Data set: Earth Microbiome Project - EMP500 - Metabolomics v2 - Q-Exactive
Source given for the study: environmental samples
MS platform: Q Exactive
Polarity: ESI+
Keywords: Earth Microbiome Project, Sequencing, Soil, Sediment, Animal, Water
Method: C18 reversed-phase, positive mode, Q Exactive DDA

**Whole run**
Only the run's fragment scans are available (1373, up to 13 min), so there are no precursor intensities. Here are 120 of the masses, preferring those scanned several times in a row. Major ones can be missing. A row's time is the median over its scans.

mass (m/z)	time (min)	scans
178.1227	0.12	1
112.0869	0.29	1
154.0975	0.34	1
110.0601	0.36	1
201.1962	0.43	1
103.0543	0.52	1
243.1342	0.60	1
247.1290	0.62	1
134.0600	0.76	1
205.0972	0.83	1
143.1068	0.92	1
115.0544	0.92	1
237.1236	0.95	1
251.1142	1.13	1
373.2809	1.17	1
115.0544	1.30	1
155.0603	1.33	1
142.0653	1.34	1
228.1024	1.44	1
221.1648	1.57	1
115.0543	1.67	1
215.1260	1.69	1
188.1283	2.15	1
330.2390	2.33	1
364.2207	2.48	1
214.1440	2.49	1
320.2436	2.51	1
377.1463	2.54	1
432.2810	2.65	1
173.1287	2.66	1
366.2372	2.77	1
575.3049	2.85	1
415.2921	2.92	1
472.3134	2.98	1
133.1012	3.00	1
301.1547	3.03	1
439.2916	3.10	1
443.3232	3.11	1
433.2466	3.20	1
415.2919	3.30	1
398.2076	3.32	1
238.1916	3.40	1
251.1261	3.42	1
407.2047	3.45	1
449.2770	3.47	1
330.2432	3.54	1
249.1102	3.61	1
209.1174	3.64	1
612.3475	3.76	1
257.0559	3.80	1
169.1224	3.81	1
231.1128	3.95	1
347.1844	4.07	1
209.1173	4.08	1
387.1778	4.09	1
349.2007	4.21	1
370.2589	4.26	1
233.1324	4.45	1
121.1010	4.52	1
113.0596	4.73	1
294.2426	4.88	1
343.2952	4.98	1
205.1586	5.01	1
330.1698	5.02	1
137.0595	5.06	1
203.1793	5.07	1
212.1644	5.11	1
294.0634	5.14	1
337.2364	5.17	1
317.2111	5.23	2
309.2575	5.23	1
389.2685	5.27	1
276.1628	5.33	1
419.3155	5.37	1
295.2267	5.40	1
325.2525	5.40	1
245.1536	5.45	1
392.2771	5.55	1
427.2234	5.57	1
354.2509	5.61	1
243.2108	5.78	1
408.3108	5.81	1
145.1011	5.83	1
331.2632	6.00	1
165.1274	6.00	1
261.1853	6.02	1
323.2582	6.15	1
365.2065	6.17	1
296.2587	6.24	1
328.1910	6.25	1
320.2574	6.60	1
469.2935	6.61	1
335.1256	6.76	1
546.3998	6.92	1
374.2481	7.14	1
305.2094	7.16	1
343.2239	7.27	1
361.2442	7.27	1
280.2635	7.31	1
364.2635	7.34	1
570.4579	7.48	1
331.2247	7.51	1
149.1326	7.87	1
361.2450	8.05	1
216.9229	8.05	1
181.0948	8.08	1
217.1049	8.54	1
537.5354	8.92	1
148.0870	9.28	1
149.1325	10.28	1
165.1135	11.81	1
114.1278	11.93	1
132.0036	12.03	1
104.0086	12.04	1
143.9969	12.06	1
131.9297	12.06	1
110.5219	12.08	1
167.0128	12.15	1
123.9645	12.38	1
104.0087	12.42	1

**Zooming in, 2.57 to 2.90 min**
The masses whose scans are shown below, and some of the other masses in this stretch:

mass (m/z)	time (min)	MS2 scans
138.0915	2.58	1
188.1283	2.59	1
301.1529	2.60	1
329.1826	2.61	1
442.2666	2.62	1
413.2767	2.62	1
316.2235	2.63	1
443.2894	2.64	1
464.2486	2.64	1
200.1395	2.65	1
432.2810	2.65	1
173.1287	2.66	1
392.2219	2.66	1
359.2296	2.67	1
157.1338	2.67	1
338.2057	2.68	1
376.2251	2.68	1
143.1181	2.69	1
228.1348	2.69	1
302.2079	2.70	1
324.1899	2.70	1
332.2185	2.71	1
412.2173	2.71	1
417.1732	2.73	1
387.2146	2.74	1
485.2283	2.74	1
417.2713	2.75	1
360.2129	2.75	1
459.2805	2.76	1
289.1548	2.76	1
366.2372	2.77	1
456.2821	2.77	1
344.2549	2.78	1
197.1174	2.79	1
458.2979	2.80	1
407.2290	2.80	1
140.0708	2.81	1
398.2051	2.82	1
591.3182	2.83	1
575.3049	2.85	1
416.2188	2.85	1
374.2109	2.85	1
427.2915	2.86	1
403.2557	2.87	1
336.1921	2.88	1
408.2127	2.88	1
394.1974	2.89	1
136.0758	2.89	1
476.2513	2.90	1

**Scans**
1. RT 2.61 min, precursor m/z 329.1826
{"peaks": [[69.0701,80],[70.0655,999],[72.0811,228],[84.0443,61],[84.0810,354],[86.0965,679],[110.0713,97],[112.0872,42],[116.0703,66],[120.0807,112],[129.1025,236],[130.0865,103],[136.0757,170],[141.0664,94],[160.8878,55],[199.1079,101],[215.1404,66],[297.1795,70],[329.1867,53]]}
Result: Ion formula probably C14H25N4O5+. (p = 0.55).
Annotated peaks: 69.0701: C5H9+; 70.0655: C4H8N+; 72.0811: C4H10N+; 84.0443: C4H6NO+; 84.0810: C5H10N+; 86.0965: C5H12N+; 110.0713: C5H8N3+; 112.0872: C5H10N3+; 116.0703: C5H10NO2+; 120.0807: C8H10N+; 129.1025: C6H13N2O+; 130.0865: C6H12NO2+; 136.0757: C8H10NO+; 141.0664: C6H9N2O2+; 199.1079: C9H15N2O3+

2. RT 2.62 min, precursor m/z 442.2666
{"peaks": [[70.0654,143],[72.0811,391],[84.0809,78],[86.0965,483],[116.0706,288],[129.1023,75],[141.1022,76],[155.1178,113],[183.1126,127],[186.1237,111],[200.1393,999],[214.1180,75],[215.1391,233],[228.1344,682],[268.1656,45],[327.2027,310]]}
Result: Ion C20H36N5O6+, likely [M+H]+ of C20H35N5O6; structure open. (p = 0.91). Class: Carboxylic acids and derivatives.
Annotated peaks: 70.0654: C4H8N+; 72.0811: C4H10N+; 84.0809: C5H10N+; 86.0965: C5H12N+; 116.0706: C5H10NO2+; 129.1023: C6H13N2O+; 141.1022: C7H13N2O+; 155.1178: C8H15N2O+; 183.1126: C9H15N2O2+; 186.1237: C8H16N3O2+; 200.1393: C9H18N3O2+; 214.1180: C9H16N3O3+; 215.1391: C10H19N2O3+; 228.1344: C10H18N3O3+; 268.1656: C13H22N3O3+; 327.2027: C15H27N4O4+
Structure candidates for C20H35N5O6 [M+H]+, most likely first: CCC(C)C(NC(=O)C(N)CC(N)=O)C(=O)NC(C(=O)N1CCCC1C(=O)O)C(C)C (in silico): 10%; CC(C)CC(NC(=O)C(N)CC(N)=O)C(=O)NC(C(=O)N1CCCC1C(=O)O)C(C)C (in silico): 3%; something else: 87%

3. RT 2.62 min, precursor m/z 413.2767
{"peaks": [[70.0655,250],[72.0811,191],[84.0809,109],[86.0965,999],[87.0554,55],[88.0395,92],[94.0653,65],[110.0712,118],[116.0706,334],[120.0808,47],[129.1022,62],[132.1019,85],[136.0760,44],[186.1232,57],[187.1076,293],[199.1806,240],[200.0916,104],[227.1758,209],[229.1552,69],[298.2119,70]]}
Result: Ion C20H37N4O5+, likely [M+H]+ of C20H36N4O5; structure open. (p = 0.97). Class: Polypeptides.
Annotated peaks: 70.0655: C4H8N+; 72.0811: C4H10N+; 84.0809: C5H10N+; 86.0965: C5H12N+; 87.0554: C3H7N2O+; 88.0395: C3H6NO2+; 94.0653: C6H8N+; 110.0712: C5H8N3+; 116.0706: C5H10NO2+; 120.0808: C8H10N+; 129.1022: C6H13N2O+; 132.1019: C6H14NO2+; 136.0760: C8H10NO+; 186.1232: C8H16N3O2+; 187.1076: C8H15N2O3+; 199.1806: C11H23N2O+; 200.0916: C9H14NO4+; 227.1758: C12H23N2O2+; 229.1552: C11H21N2O3+; 298.2119: C15H28N3O3+
Structure candidates for C20H36N4O5 [M+H]+, most likely first: CC(C)CC(N)C(=O)NC(CC(C)C)C(=O)NC(C)C(=O)N1CCCC1C(=O)O: 18%; CCC(C)C(N)C(=O)NC(CC(C)C)C(=O)NC(C)C(=O)N1CCCC1C(=O)O: 4%; CCC(C)C(NC(=O)C(N)CC(C)C)C(=O)NC(C)C(=O)N1CCCC1C(=O)O (in silico): 4%; something else: 74%

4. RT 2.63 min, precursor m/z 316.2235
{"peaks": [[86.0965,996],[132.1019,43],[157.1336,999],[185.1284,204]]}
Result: Ion C15H30N3O4+, likely [M+H]+ of C15H29N3O4; structure open. (p = 1.00).
Annotated peaks: 86.0965: C5H12N+; 132.1019: C6H14NO2+; 157.1336: C8H17N2O+; 185.1284: C9H17N2O2+
Structure candidates for C15H29N3O4 [M+H]+, most likely first: Ala-Ile-Ile, CCC(C)C(NC(=O)C(NC(=O)C(C)N)C(C)CC)C(=O)O: 8%; Ala-Ile-Leu, CCC(C)C(NC(=O)C(C)N)C(=O)NC(CC(C)C)C(=O)O: 6%; Ala-Leu-Ile, CCC(C)C(NC(=O)C(CC(C)C)NC(=O)C(C)N)C(=O)O: 5%; Ala-Leu-Leu, CC(C)CC(NC(=O)C(CC(C)C)NC(=O)C(C)N)C(=O)O: 3%; something else: 78%

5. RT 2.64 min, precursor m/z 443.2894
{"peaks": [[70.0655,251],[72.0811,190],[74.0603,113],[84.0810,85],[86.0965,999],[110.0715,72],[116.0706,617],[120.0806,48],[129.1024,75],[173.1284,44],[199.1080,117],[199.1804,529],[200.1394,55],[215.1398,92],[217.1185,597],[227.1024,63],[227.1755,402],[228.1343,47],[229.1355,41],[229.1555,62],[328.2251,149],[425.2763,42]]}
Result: Candidate ion formulas, none certain: C26H39N2O4+ 0.62. If right, neutral C26H38N2O4, [M+H]+. Under C26H39N2O4+: assigned ions: 229.1555 C11H21N2O3+, 227.1755 C12H23N2O2+, 227.1024 C10H15N2O4+, 217.1185 C9H17N2O4+, 215.1398 C10H19N2O3+, 199.1804 C11H23N2O+, 199.1080 C9H15N2O3+, 173.1284 C8H17N2O2+, 129.1024 C6H13N2O+, 120.0806 C8H10N+, 116.0706 C5H10NO2+, 86.0965 C5H12N+, 84.0810 C5H10N+, 74.0603 C3H8NO+, 72.0811 C4H10N+, 70.0655 C4H8N+.

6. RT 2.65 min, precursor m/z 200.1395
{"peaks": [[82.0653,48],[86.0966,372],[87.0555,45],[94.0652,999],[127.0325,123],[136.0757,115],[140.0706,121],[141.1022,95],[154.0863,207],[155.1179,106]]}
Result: Ion formula probably C9H18N3O2+. (p = 0.80).
Annotated peaks: 82.0653: C5H8N+; 86.0966: C5H12N+; 87.0555: C3H7N2O+; 94.0652: C6H8N+; 136.0757: C8H10NO+; 140.0706: C7H10NO2+ (C2H8N2 lost); 141.1022: C7H13N2O+ (C2H5NO lost); 154.0863: C8H12NO2+ (CH6N2 lost); 155.1179: C8H15N2O+ (CH3NO lost)

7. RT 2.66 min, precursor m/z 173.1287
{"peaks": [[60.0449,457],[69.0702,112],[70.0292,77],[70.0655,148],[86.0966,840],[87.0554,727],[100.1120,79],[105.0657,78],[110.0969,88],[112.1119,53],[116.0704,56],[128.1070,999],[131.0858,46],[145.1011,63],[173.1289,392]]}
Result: The ion is C8H17N2O2+. (p = 1.00). Class: Carboxylic acids and derivatives.
Annotated peaks: 60.0449: C2H6NO+; 69.0702: C5H9+; 70.0292: C3H4NO+; 70.0655: C4H8N+; 86.0966: C5H12N+ (C3H5NO2 lost); 87.0554: C3H7N2O+ (C5H10O lost); 100.1120: C6H14N+ (C2H3NO2 lost); 105.0657: C3H9N2O2+ (C5H8 lost); 110.0969: C7H12N+ (CH5NO2 lost); 112.1119: C7H14N+ (CH3NO2 lost); 116.0704: C5H10NO2+ (C3H7N lost); 128.1070: C7H14NO+ (CH3NO lost); 173.1289: precursor

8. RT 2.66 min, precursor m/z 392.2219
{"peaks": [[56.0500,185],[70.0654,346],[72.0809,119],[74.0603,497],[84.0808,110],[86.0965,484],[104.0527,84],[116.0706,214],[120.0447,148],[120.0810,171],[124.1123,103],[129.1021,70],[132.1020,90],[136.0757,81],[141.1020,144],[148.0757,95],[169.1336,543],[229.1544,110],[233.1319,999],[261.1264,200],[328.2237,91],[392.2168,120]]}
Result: Ion C17H34N3O5S+, likely [M+H]+ of C17H33N3O5S; structure open. (p = 0.92). Class: Polypeptides.
Annotated peaks: 56.0500: C3H6N+; 70.0654: C4H8N+; 72.0809: C4H10N+; 74.0603: C3H8NO+; 84.0808: C5H10N+; 86.0965: C5H12N+; 104.0527: C4H10NS+; 116.0706: C5H10NO2+; 120.0447: C7H6NO+; 120.0810: C8H10N+; 124.1123: C8H14N+; 129.1021: C6H13N2O+; 132.1020: C6H14NO2+; 136.0757: C8H10NO+; 141.1020: C7H13N2O+; 148.0757: C9H10NO+; 169.1336: C9H17N2O+; 229.1544: C11H21N2O3+; 233.1319: C10H21N2O2S+; 261.1264: C11H21N2O3S+; 328.2237: C16H30N3O4+ (CH4OS lost); 392.2168: precursor

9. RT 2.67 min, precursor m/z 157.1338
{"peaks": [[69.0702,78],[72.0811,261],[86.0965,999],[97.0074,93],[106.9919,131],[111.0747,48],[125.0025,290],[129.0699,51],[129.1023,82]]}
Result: The ion is C8H17N2O+. (p = 0.99).
Annotated peaks: 69.0702: C5H9+ (C3H8N2O lost); 72.0811: C4H10N+ (C4H7NO lost); 86.0965: C5H12N+ (C3H5NO lost); 129.1023: C6H13N2O+ (C2H4 lost)

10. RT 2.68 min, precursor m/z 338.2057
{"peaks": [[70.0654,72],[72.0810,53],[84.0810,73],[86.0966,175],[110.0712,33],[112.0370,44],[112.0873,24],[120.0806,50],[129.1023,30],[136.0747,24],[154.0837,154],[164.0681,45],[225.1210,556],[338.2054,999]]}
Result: Appears at about the same time as scan 4, and together they fit one molecule, C15H29N3O4, as [M+H]+ there and [M+Na]+ here. The ion is then C15H29N3NaO4+.
Annotated peaks: 70.0654: C4H8N+; 72.0810: C4H10N+; 84.0810: C5H10N+; 86.0966: C5H12N+; 110.0712: C5H8N3+; 112.0370: C3H7NNaO2+; 112.0873: C5H10N3+; 120.0806: C8H10N+; 129.1023: C6H13N2O+; 154.0837: C6H13NNaO2+; 164.0681: C7H11NNaO2+; 225.1210: C9H18N2NaO3+; 338.2054: precursor

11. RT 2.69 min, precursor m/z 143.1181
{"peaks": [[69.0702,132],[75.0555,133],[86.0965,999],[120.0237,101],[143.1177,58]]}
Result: Ion C7H15N2O+, likely [M+H]+ of C7H14N2O; structure open. (p = 0.85). Class: Carboxylic acids and derivatives.
Annotated peaks: 69.0702: C5H9+ (C2H6N2O lost); 75.0555: C2H7N2O+ (C5H8 lost); 86.0965: C5H12N+ (C2H3NO lost); 143.1177: precursor

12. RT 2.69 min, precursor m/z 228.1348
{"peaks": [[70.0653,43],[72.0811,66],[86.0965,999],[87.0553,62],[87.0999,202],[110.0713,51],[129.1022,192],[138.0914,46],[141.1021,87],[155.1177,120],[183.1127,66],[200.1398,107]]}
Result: Losses from the precursor: CO to 200.1398. By mass alone: 155.1177 C8H15N2O+, 141.1021 C7H13N2O+, 129.1022 C6H13N2O+, 110.0713 C5H8N3+, 87.0553 C3H7N2O+, 86.0965 C5H12N+, 72.0811 C4H10N+. Candidate ion formulas, none certain: C10H18N3O3+ 0.26.

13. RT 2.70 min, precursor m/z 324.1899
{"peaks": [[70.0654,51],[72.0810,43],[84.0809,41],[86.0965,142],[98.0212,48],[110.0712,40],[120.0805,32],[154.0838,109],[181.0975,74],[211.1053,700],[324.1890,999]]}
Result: Ion C14H27N3NaO4+, likely [M+Na]+ of C14H27N3O4; structure open. (p = 0.97).
Annotated peaks: 70.0654: C4H8N+; 72.0810: C4H10N+; 84.0809: C5H10N+; 86.0965: C5H12N+; 98.0212: C2H5NNaO2+; 110.0712: C5H8N3+; 120.0805: C8H10N+; 154.0838: C6H13NNaO2+; 181.0975: C9H13N2O2+; 211.1053: C8H16N2NaO3+; 324.1890: precursor

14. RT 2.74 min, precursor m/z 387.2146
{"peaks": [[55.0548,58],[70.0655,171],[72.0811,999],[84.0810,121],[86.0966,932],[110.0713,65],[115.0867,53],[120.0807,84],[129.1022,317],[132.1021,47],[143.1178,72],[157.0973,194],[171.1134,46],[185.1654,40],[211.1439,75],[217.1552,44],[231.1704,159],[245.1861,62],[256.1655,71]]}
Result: By mass alone: 157.0973 C7H13N2O2+, 143.1178 C7H15N2O+, 129.1022 C6H13N2O+, 120.0807 C8H10N+, 115.0867 C5H11N2O+, 110.0713 C5H8N3+, 86.0966 C5H12N+, 84.0810 C5H10N+, 72.0811 C4H10N+, 70.0655 C4H8N+, 55.0548 C4H7+. Candidate ion formulas, none certain: C19H27N6O3+ 0.11.

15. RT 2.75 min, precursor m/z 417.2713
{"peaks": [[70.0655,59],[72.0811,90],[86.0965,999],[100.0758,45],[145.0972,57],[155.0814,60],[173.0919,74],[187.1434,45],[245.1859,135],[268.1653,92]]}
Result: Ion C19H37N4O6+, likely [M+H]+ of C19H36N4O6; structure open. (p = 0.96). Class: Polypeptides.
Annotated peaks: 70.0655: C4H8N+; 72.0811: C4H10N+; 86.0965: C5H12N+; 100.0758: C5H10NO+; 145.0972: C6H13N2O2+; 155.0814: C7H11N2O2+; 173.0919: C7H13N2O3+; 187.1434: C9H19N2O2+; 245.1859: C12H25N2O3+; 268.1653: C13H22N3O3+
Structure candidates for C19H36N4O6 [M+H]+, most likely first: CCC(C)C(NC(=O)C(CC(C)C)NC(=O)C(NC(=O)C(C)N)C(C)O)C(=O)O (in silico): 7%; CCC(C)C(NC(=O)C(NC(=O)C(C)N)C(C)O)C(=O)NC(CC(C)C)C(=O)O (in silico): 4%; CCC(C)C(NC(=O)C(NC(=O)C(NC(=O)C(C)N)C(C)O)C(C)CC)C(=O)O (in silico): 3%; something else: 86%

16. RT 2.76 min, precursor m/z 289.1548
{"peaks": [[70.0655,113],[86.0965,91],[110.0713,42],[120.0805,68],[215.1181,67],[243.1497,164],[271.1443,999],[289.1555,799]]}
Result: The ion is C16H21N2O3+. (p = 0.99).
Annotated peaks: 70.0655: C4H8N+; 86.0965: C5H12N+; 120.0805: C8H10N+; 215.1181: C13H15N2O+ (C3H6O2 lost); 243.1497: C15H19N2O+ (CH2O2 lost); 271.1443: C16H19N2O2+ (H2O lost); 289.1555: precursor

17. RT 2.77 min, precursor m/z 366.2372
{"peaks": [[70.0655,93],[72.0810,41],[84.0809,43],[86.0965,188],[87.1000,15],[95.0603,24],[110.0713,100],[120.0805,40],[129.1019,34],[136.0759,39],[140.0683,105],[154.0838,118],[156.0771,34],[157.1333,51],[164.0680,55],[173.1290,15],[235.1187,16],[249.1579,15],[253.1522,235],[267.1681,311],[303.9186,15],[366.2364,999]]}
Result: Ion C17H33N3NaO4+, likely [M+Na]+ of C17H33N3O4; structure open. (p = 0.72).
Annotated peaks: 70.0655: C4H8N+; 72.0810: C4H10N+; 84.0809: C5H10N+; 86.0965: C5H12N+; 95.0603: C5H7N2+; 110.0713: C5H8N3+; 120.0805: C8H10N+; 129.1019: C6H13N2O+; 136.0759: C8H10NO+; 140.0683: C5H11NNaO2+; 154.0838: C6H13NNaO2+; 156.0771: C6H10N3O2+; 157.1333: C8H17N2O+; 164.0680: C7H11NNaO2+; 173.1290: C8H17N2O2+; 249.1579: C12H22N2NaO2+; 253.1522: C11H22N2NaO3+; 267.1681: C12H24N2NaO3+ (C5H9NO lost); 366.2364: precursor

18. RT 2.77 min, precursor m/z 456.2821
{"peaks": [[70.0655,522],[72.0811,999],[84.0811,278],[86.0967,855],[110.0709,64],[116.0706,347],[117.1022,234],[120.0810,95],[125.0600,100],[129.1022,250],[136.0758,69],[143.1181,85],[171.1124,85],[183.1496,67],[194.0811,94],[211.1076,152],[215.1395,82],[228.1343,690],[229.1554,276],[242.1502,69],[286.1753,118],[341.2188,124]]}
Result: Ion C21H38N5O6+, likely [M+H]+ of C21H37N5O6; structure open. (p = 0.96).
Annotated peaks: 70.0655: C4H8N+; 72.0811: C4H10N+; 84.0811: C5H10N+; 86.0967: C5H12N+; 110.0709: C5H8N3+; 116.0706: C5H10NO2+; 117.1022: C5H13N2O+; 120.0810: C8H10N+; 125.0600: C7H9O2+; 129.1022: C6H13N2O+; 136.0758: C8H10NO+; 143.1181: C7H15N2O+; 171.1124: C8H15N2O2+; 183.1496: C10H19N2O+; 194.0811: C10H12NO3+; 211.1076: C10H15N2O3+; 215.1395: C10H19N2O3+; 228.1343: C10H18N3O3+; 229.1554: C11H21N2O3+; 242.1502: C11H20N3O3+; 286.1753: C13H24N3O4+; 341.2188: C16H29N4O4+

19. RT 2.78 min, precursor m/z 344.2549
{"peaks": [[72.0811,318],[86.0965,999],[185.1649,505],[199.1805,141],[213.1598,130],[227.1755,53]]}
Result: Elutes with scan 17, and together they fit one molecule, C17H33N3O4, as [M+Na]+ there and [M+H]+ here. [M+H]+ of C17H33N3O4; a weak lead is Val-Leu-Ile, CCC(C)C(NC(=O)C(CC(C)C)NC(=O)C(N)C(C)C)C(=O)O or something close to it. (p = 0.51). Class: Polypeptides.
Annotated peaks: 72.0811: C4H10N+; 86.0965: C5H12N+; 185.1649: C10H21N2O+; 199.1805: C11H23N2O+; 213.1598: C11H21N2O2+; 227.1755: C12H23N2O2+

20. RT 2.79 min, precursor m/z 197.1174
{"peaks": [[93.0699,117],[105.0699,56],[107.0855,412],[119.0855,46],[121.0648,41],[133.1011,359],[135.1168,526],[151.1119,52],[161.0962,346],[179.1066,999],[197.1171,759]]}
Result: [M+H]+, C11H16O3, CC1(C)CC(O)CC2(C)OC(=O)C=C12, Loliolide [level 2]. (Organoheterocyclic compounds > Benzofurans).
Annotated peaks: 93.0699: C7H9+; 105.0699: C8H9+ (C3H8O3 lost); 107.0855: C8H11+ (C3H6O3 lost); 119.0855: C9H11+ (C2H6O3 lost); 121.0648: C8H9O+ (C3H8O2 lost); 133.1011: C10H13+ (CH2O2 + H2O lost); 135.1168: C10H15+ (CH2O3 lost); 151.1119: C10H15O+ (CH2O2 lost); 161.0962: C11H13O+ (2 H2O lost); 179.1066: C11H15O2+ (H2O lost); 197.1171: precursor

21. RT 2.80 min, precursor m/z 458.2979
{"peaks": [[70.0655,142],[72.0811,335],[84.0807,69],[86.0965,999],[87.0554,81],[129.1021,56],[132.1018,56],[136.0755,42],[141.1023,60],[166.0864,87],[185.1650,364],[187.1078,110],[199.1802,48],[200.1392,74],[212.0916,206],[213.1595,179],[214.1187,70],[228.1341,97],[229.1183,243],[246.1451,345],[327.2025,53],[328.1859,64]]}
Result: Ion C21H40N5O6+, likely [M+H]+ of C21H39N5O6; structure open. (p = 0.87).
Annotated peaks: 70.0655: C4H8N+; 72.0811: C4H10N+; 84.0807: C5H10N+; 86.0965: C5H12N+; 87.0554: C3H7N2O+; 129.1021: C6H13N2O+; 132.1018: C6H14NO2+; 136.0755: C8H10NO+; 141.1023: C7H13N2O+; 166.0864: C9H12NO2+; 185.1650: C10H21N2O+; 187.1078: C8H15N2O3+; 199.1802: C11H23N2O+; 200.1392: C9H18N3O2+; 212.0916: C10H14NO4+; 213.1595: C11H21N2O2+; 214.1187: C9H16N3O3+; 228.1341: C10H18N3O3+; 229.1183: C10H17N2O4+; 246.1451: C10H20N3O4+; 327.2025: C15H27N4O4+; 328.1859: C15H26N3O5+

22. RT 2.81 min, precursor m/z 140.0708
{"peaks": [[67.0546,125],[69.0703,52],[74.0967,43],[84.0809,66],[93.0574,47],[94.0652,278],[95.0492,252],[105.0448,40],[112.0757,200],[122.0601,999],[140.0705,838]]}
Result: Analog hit: Loroquine | O=C1CCn2ccc(CO)c21 | [M+H]+ | delta -12.0000 | -C. Likely C7H9NO2, observed as [M+H]+. The link is tentative.
Annotated peaks: 67.0546: C5H7+ (C2H3NO2 lost); 84.0809: C5H10N+ (C2O2 lost); 94.0652: C6H8N+ (CH2O2 lost); 95.0492: C6H7O+ (CH3NO lost); 112.0757: C6H10NO+ (CO lost); 122.0601: C7H8NO+ (H2O lost); 140.0705: precursor

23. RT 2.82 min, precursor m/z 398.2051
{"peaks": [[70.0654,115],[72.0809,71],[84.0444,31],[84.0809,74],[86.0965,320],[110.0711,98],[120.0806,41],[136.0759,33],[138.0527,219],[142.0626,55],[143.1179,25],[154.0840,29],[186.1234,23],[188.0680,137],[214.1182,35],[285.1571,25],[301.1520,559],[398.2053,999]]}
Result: [M+Na]+ of C20H29N3O4; a weak lead is Phe-Leu-Pro, CC(C)CC(NC(=O)C(N)Cc1ccccc1)C(=O)N1CCCC1C(=O)O or something close to it. (p = 0.50).
Annotated peaks: 70.0654: C4H8N+; 72.0809: C4H10N+; 84.0444: C4H6NO+; 84.0809: C5H10N+; 86.0965: C5H12N+; 110.0711: C5H8N3+; 120.0806: C8H10N+; 136.0759: C8H10NO+; 138.0527: C5H9NNaO2+; 142.0626: C8H9NNa+; 143.1179: C7H15N2O+; 154.0840: C6H13NNaO2+; 186.1234: C8H16N3O2+; 188.0680: C9H11NNaO2+; 214.1182: C9H16N3O3+; 285.1571: C15H22N2NaO2+; 301.1520: C15H22N2NaO3+ (C5H7NO lost); 398.2053: precursor
Structure candidates for C20H29N3O4 [M+Na]+, most likely first: Phe-Ile-Pro, CCC(C)C(NC(=O)C(N)Cc1ccccc1)C(=O)N1CCCC1C(=O)O: 10%; Phe-Leu-Pro, CC(C)CC(NC(=O)C(N)Cc1ccccc1)C(=O)N1CCCC1C(=O)O: 10%; something else: 80%

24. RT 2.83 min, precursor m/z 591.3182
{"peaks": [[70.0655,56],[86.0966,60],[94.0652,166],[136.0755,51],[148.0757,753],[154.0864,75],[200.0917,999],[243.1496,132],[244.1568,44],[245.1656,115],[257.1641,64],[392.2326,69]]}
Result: Ion C33H43N4O6+, likely [M+H]+ of C33H42N4O6; structure open. (p = 0.71). Class: Tetrapyrroles and derivatives.
Annotated peaks: 70.0655: C4H8N+; 86.0966: C5H12N+; 94.0652: C6H8N+; 136.0755: C8H10NO+; 148.0757: C9H10NO+; 154.0864: C8H12NO2+; 200.0917: C9H14NO4+; 243.1496: C15H19N2O+; 245.1656: C15H21N2O+; 257.1641: C16H21N2O+; 392.2326: C24H30N3O2+

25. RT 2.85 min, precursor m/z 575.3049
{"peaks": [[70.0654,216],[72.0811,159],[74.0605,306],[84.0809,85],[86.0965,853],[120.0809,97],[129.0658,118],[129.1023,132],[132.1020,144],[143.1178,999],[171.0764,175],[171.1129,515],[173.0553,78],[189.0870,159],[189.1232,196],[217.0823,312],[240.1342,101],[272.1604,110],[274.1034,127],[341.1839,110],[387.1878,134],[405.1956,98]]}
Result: By mass alone: 173.0553 C6H9N2O4+, 171.1129 C8H15N2O2+, 171.0764 C7H11N2O3+, 143.1178 C7H15N2O+, 132.1020 C6H14NO2+, 129.1023 C6H13N2O+, 129.0658 C5H9N2O2+, 120.0809 C8H10N+, 86.0965 C5H12N+, 84.0809 C5H10N+, 74.0605 C3H8NO+, 72.0811 C4H10N+, 70.0654 C4H8N+.

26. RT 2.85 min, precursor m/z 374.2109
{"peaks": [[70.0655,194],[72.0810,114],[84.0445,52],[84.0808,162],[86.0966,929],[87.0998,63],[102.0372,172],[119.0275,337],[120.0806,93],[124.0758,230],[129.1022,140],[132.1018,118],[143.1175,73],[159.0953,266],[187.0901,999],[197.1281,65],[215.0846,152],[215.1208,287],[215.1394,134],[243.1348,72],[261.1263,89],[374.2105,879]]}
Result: The ion is C17H32N3O4S+. (p = 0.95).
Annotated peaks: 70.0655: C4H8N+; 72.0810: C4H10N+; 84.0445: C4H6NO+; 84.0808: C5H10N+; 86.0966: C5H12N+; 102.0372: C4H8NS+; 119.0275: C3H7N2OS+; 120.0806: C8H10N+; 124.0758: C7H10NO+; 129.1022: C6H13N2O+; 132.1018: C6H14NO2+; 143.1175: C7H15N2O+; 159.0953: C7H15N2S+; 187.0901: C8H15N2OS+; 197.1281: C10H17N2O2+; 215.0846: C9H15N2O2S+; 215.1208: C10H19N2OS+; 215.1394: C10H19N2O3+; 243.1348: C11H19N2O4+; 261.1263: C11H21N2O3S+; 374.2105: precursor

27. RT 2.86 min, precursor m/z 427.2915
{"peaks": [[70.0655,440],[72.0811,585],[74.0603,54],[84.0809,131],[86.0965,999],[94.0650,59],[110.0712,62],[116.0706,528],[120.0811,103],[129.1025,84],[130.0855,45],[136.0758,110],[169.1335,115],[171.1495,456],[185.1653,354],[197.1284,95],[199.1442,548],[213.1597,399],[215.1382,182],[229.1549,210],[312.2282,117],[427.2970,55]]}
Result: Ion C21H39N4O5+, likely [M+H]+ of C21H38N4O5; structure open. (p = 1.00).
Annotated peaks: 70.0655: C4H8N+; 72.0811: C4H10N+; 74.0603: C3H8NO+; 84.0809: C5H10N+; 86.0965: C5H12N+; 94.0650: C6H8N+; 110.0712: C5H8N3+; 116.0706: C5H10NO2+; 120.0811: C8H10N+; 129.1025: C6H13N2O+; 130.0855: C6H12NO2+; 136.0758: C8H10NO+; 169.1335: C9H17N2O+; 171.1495: C9H19N2O+; 185.1653: C10H21N2O+; 197.1284: C10H17N2O2+; 199.1442: C10H19N2O2+; 213.1597: C11H21N2O2+; 215.1382: C10H19N2O3+; 229.1549: C11H21N2O3+; 312.2282: C16H30N3O3+
Structure candidates for C21H38N4O5 [M+H]+, most likely first: CC(C)CC(N)C(=O)NC(C(=O)NC(C(=O)N1CCCC1C(=O)O)C(C)C)C(C)C (in silico): 5%; CCC(C)C(N)C(=O)NC(C(=O)NC(C(=O)N1CCCC1C(=O)O)C(C)C)C(C)C (in silico): 5%; something else: 90%

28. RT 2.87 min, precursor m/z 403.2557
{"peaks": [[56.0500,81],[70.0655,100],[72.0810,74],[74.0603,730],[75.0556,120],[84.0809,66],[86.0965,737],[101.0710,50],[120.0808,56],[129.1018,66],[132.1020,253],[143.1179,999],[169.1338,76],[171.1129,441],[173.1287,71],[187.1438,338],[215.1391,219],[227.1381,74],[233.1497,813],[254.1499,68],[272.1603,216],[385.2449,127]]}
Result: Ion C18H35N4O6+, likely [M+H]+ of C18H34N4O6; structure open. (p = 0.94). Class: Polypeptides.
Annotated peaks: 56.0500: C3H6N+; 70.0655: C4H8N+; 72.0810: C4H10N+; 74.0603: C3H8NO+; 75.0556: C2H7N2O+; 84.0809: C5H10N+; 86.0965: C5H12N+; 101.0710: C4H9N2O+; 120.0808: C8H10N+; 129.1018: C6H13N2O+; 132.1020: C6H14NO2+; 143.1179: C7H15N2O+; 169.1338: C9H17N2O+; 171.1129: C8H15N2O2+; 173.1287: C8H17N2O2+; 187.1438: C9H19N2O2+; 215.1391: C10H19N2O3+; 227.1381: C11H19N2O3+; 233.1497: C10H21N2O4+; 254.1499: C12H20N3O3+; 272.1603: C12H22N3O4+; 385.2449: C18H33N4O5+ (H2O lost)

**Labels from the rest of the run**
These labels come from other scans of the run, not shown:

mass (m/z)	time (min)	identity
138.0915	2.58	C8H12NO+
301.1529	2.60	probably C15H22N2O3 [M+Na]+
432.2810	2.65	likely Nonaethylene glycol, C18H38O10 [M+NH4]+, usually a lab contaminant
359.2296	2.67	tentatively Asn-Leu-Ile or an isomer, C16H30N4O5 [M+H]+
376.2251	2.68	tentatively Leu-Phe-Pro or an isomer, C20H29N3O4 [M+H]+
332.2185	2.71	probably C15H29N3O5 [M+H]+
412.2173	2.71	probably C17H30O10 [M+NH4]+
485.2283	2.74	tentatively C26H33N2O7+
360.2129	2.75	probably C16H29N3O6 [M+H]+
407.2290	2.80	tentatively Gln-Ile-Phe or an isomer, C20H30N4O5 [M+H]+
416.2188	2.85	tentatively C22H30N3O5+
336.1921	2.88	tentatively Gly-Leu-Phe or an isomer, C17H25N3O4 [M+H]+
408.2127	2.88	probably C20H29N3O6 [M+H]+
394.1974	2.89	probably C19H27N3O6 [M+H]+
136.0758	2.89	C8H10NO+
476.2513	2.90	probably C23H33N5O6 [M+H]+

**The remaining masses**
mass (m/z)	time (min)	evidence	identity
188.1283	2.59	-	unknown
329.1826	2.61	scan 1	tentatively C14H25N4O5+
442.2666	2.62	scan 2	probably C20H35N5O6 [M+H]+
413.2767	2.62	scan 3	probably C20H36N4O5 [M+H]+
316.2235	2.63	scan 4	probably C15H29N3O4 [M+H]+
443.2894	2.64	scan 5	unknown
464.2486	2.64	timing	probably [M+Na]+ of the molecule that gives 442.2666 (C20H35N5O6)
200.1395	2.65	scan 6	tentatively C9H18N3O2+
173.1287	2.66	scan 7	C8H17N2O2+
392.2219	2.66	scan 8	probably C17H33N3O5S [M+H]+
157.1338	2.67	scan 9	C8H17N2O+
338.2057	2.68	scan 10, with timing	probably [M+Na]+ of the molecule that gives 316.2235 (C15H29N3O4)
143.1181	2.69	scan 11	probably C7H14N2O [M+H]+
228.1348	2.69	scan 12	unknown
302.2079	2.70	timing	probably [M+H]+ of the molecule that gives 324.1899 (C14H27N3O4)
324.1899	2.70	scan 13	probably C14H27N3O4 [M+Na]+
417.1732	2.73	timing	probably [M+Na]+ of the molecule that gives 412.2173 (C17H30O10)
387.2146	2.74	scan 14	unknown
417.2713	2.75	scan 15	probably C19H36N4O6 [M+H]+
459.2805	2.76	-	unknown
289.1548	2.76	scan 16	C16H21N2O3+
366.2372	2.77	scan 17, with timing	probably [M+Na]+ of the molecule that gives 344.2549 (tentatively Val-Leu-Ile or an isomer)
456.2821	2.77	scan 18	probably C21H37N5O6 [M+H]+
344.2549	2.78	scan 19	tentatively Val-Leu-Ile or an isomer, C17H33N3O4 [M+H]+
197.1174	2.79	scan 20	putatively Loliolide, C11H16O3 [M+H]+
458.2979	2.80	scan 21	probably C21H39N5O6 [M+H]+
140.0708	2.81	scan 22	probably C7H9NO2 [M+H]+
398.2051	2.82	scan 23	tentatively Phe-Leu-Pro or an isomer, C20H29N3O4 [M+Na]+
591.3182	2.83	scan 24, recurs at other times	probably C33H42N4O6 [M+H]+ (perhaps background, or a peak's tail)
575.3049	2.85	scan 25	unknown
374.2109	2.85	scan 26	C17H32N3O4S+
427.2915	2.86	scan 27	probably C21H38N4O5 [M+H]+
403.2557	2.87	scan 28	probably C18H34N4O6 [M+H]+

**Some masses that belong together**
- At 2.62 min, 2 masses probably come from one molecule, C20H35N5O6: 442.2666 [M+H]+ and 464.2486 [M+Na]+.
- At 2.63 min, 2 masses probably come from one molecule, C15H29N3O4: 316.2235 [M+H]+ and 338.2057 [M+Na]+.
- At 2.70 min, 2 masses probably come from one molecule, C14H27N3O4: 324.1899 [M+Na]+ and 302.2079 [M+H]+.
- At 2.71 min, 2 masses probably come from one molecule, C17H30O10: 412.2173 [M+NH4]+ and 417.1732 [M+Na]+.
- At 2.78 min, 2 masses probably come from one molecule, tentatively Val-Leu-Ile or an isomer (C17H33N3O4): 344.2549 [M+H]+ and 366.2372 [M+Na]+.